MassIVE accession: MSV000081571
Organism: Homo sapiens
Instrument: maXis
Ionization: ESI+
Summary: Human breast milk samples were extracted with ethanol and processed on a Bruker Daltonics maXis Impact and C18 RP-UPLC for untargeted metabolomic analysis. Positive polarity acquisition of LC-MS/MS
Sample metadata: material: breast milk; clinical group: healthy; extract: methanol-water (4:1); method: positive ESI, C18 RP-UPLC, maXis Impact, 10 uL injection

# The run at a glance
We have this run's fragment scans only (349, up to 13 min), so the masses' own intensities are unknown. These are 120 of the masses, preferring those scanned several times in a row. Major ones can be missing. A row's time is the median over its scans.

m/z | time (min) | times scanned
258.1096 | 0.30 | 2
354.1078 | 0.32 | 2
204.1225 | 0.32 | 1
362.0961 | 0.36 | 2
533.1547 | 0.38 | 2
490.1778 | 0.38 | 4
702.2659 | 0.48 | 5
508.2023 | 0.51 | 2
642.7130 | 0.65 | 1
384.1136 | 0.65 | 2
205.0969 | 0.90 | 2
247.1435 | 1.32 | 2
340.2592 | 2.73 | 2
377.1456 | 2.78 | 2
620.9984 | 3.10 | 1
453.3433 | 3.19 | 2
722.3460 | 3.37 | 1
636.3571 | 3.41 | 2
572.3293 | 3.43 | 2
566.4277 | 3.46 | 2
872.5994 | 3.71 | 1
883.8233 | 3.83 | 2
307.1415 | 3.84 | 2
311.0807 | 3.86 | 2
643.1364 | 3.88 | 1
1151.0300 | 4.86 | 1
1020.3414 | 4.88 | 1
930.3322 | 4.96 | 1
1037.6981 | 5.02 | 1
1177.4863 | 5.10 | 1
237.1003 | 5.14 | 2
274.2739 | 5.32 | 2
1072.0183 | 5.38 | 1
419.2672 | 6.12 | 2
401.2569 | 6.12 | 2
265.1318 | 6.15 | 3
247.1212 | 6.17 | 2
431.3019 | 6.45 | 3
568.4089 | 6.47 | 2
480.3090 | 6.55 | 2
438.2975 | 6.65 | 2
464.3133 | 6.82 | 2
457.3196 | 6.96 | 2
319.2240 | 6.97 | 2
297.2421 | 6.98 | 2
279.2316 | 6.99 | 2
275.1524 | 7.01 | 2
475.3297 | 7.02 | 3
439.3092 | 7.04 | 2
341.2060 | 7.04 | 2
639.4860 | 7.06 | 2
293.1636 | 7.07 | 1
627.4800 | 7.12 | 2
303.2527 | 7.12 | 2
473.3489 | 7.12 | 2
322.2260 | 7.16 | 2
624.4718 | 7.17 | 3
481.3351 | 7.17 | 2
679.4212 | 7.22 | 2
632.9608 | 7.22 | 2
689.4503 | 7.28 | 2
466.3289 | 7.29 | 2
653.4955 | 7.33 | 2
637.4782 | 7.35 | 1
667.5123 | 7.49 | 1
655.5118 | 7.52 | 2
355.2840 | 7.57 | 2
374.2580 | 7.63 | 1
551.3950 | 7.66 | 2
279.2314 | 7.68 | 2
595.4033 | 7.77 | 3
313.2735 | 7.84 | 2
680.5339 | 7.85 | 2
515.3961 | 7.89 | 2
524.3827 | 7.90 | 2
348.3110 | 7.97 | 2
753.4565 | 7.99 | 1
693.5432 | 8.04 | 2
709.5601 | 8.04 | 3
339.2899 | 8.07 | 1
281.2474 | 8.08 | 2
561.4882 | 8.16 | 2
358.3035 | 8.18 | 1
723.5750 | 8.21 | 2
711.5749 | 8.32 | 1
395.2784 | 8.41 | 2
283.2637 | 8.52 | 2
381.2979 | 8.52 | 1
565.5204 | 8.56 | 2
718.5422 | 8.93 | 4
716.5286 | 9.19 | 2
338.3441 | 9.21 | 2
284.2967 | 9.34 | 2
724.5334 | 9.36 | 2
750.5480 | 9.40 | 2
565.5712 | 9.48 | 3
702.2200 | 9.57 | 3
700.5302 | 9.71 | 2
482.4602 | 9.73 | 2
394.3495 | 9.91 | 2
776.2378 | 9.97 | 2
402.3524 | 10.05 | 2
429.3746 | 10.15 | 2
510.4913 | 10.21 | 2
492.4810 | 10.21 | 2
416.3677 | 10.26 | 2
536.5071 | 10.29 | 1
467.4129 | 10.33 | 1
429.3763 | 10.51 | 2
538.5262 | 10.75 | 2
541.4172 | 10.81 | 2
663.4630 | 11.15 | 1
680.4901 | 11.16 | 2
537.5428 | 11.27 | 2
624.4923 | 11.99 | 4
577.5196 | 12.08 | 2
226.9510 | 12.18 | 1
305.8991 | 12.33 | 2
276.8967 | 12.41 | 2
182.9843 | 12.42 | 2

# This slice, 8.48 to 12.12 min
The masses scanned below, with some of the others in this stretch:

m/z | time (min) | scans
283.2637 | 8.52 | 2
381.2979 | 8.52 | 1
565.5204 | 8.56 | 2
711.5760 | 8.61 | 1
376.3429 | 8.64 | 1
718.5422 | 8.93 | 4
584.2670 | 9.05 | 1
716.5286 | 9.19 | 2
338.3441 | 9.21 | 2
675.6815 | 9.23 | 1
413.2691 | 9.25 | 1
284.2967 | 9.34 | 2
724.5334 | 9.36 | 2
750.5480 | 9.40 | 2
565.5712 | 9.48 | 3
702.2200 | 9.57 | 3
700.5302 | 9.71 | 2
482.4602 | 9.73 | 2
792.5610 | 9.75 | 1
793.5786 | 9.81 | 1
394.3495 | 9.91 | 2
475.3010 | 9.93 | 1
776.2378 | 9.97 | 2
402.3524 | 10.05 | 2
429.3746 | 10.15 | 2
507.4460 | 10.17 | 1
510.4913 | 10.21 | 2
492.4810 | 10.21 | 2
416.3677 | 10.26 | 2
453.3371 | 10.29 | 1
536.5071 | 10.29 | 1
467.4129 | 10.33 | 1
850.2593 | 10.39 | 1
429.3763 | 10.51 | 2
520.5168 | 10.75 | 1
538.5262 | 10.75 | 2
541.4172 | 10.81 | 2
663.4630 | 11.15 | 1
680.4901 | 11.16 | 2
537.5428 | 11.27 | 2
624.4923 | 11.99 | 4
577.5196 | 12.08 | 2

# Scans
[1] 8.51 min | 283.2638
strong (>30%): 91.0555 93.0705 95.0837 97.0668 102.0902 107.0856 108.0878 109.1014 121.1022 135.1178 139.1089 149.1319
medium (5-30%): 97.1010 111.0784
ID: The ion is C18H35O2+. This scan alone may not settle the call. Much of the strong signal is not assigned to this ion.

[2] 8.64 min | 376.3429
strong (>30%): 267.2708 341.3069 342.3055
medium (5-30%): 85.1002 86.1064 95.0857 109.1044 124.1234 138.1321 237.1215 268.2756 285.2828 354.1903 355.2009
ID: Tentative composition C21H46NO4+.

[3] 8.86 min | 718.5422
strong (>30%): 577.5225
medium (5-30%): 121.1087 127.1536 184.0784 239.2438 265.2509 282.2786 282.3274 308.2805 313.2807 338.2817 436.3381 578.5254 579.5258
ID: The ion is C39H77NO8P+. This scan alone may not settle the call.

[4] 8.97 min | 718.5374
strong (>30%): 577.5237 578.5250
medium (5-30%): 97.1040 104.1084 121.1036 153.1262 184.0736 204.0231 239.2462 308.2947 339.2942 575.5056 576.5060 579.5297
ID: The ion is C39H77NO8P+.

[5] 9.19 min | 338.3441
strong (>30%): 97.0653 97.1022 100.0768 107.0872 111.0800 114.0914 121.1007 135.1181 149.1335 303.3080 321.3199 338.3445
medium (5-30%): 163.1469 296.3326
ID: Neutral losses: H2O + NH3 to 303.3080, C2H2O to 296.3326. Low-mass fragments fit 121.1007 C9H13+, 97.0653 C6H9O+. No confident formula. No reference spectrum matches.

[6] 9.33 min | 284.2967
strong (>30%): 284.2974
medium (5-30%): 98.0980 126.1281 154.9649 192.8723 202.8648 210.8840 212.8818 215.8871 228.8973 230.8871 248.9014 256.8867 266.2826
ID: Low-mass fragments fit 126.1281 C8H16N+. No confident formula. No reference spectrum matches.

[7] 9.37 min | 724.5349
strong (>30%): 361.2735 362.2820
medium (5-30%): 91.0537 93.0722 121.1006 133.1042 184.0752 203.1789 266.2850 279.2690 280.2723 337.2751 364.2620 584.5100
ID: Tentative composition C41H74NO9+.
Annotated peaks:
- 91.0537: C7H7+
- 121.1006: C9H13+
- 184.0752: C12H10NO+
- 203.1789: C15H23+
- 266.2850: C18H36N+
- 279.2690: C19H35O+
- 337.2751: C21H37O3+
- 361.2735: C23H37O3+
- 362.2820: C26H36N+
- 364.2620: C25H34NO+

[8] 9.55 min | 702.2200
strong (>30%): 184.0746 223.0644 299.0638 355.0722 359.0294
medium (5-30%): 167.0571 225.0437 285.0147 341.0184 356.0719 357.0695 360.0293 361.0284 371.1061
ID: Reads as siloxane background ion.

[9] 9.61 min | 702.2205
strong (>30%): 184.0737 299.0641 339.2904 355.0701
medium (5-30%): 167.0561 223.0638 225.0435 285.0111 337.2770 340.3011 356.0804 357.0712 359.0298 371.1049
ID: Reads as siloxane background ion.

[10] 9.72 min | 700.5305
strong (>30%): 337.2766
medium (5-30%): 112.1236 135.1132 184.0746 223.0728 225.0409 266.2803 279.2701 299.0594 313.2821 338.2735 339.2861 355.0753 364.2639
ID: Likely formula C39H74NO7P ([M+H]+, ion C39H75NO7P+). Class: Glycerophospholipids.
Annotated peaks:
- 184.0746: C12H10NO+
- 223.0728: C8H16O5P+
- 337.2766: C24H35N+•
- 364.2639: C25H34NO+

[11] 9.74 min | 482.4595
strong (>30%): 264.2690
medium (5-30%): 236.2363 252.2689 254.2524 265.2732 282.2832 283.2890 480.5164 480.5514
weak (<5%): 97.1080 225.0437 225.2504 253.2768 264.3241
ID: Probably Cer 30:1;O2, C30H59NO3, as [M+H]+.
Annotated peaks:
- 236.2363: C16H30N+
- 252.2689: C17H34N+
- 264.2690: C18H34N+

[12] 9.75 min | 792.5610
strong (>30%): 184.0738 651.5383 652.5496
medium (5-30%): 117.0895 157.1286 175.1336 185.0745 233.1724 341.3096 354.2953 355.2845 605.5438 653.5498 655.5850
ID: No confident formula. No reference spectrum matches.

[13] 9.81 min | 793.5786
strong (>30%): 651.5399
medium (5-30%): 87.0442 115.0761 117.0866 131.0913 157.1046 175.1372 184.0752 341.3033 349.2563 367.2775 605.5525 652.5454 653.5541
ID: Low-mass fragments fit 115.0761 C6H11O2+, 87.0442 C4H7O2+. No confident formula. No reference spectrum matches.

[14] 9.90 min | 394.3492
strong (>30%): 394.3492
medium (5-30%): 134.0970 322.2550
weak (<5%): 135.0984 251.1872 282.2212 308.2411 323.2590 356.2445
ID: [M+H]+ of C28H43N, probably DODPA, CC(C)(C)CC(C)(C)c1ccc(Nc2ccc(C(C)(C)CC(C)(C)C)cc2)cc1. Class: Benzene and substituted derivatives.
Possible structures for C28H43N [M+H]+ (probability):
- DODPA, CC(C)(C)CC(C)(C)c1ccc(Nc2ccc(C(C)(C)CC(C)(C)C)cc2)cc1, p=0.70
- CCCCCC(C)(C)c1ccc(Nc2ccc(C(C)(C)CCCCC)cc2)cc1, p=0.12
- CCC(C)(C)C(C)(C)c1ccc(Nc2ccc(C(C)(C)C(C)(C)CC)cc2)cc1, p=0.04
- other, p=0.14
Annotated peaks:
- 134.0970: C9H12N+
- 282.2212: C20H28N+
- 323.2590: C23H33N+•
- 394.3492: C28H44N+ (precursor)

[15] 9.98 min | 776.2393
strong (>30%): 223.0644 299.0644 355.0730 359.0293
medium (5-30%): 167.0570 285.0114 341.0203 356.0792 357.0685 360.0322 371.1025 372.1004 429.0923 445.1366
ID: Reads as siloxane background ion.

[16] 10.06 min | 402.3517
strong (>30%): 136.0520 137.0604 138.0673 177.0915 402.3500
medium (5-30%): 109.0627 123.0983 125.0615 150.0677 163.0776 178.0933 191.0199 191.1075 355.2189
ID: Low-mass fragments fit 137.0604 C8H9O2+. No confident formula. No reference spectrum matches.

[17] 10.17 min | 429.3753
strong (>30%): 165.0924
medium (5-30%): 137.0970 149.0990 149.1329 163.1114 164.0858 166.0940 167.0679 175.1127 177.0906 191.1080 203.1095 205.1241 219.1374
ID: The ion is C29H49O2+. This scan alone may not settle the call.

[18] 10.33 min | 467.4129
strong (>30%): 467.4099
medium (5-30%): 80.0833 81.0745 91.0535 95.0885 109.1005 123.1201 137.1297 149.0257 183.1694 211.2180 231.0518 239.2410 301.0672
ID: Low-mass fragments fit 109.1005 C8H13+, 91.0535 C7H7+. No confident formula. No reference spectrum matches.

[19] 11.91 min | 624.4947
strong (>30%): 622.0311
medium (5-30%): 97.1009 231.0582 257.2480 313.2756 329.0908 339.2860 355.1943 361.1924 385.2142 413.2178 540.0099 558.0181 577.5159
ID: Low-mass fragments fit 97.1009 C7H13+. No confident formula. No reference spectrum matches.

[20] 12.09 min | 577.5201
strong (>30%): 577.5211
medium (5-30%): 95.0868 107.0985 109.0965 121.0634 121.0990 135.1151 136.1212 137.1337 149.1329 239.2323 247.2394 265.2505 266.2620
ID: The ion is C37H69O4+.

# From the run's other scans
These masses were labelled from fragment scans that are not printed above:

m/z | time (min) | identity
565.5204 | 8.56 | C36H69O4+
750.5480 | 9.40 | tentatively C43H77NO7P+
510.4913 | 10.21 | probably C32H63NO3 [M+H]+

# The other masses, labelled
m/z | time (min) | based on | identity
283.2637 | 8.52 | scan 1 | probably C18H35O2+ (the spectrum may be mixed)
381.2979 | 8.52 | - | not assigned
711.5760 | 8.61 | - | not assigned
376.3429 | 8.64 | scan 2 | tentatively C21H46NO4+
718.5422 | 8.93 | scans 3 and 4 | probably C39H77NO8P+
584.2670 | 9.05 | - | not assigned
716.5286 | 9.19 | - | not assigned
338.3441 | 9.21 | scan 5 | not assigned
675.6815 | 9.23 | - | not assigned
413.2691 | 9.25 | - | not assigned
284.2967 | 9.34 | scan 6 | not assigned
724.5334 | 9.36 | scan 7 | tentatively C41H74NO9+
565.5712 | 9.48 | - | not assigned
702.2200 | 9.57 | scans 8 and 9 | probably a siloxane background ion
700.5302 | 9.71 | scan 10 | probably C39H74NO7P [M+H]+
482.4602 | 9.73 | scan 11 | likely Cer 30:1;O2, C30H59NO3 [M+H]+
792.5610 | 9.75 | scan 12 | not assigned
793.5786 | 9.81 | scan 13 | not assigned
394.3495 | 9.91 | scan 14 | likely DODPA, C28H43N [M+H]+, usually a lab contaminant
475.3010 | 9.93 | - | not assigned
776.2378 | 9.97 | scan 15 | probably a siloxane background ion
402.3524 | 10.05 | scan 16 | not assigned
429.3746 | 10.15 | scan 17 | probably C29H49O2+
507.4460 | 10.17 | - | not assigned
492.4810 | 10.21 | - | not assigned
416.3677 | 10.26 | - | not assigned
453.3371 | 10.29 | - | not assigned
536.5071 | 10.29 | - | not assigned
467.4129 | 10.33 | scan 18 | not assigned
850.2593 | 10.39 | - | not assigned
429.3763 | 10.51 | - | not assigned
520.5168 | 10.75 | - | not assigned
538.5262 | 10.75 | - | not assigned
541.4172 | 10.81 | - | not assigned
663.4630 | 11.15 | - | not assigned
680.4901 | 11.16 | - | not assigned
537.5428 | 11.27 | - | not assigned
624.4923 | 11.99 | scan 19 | not assigned
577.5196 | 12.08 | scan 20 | probably C37H69O4+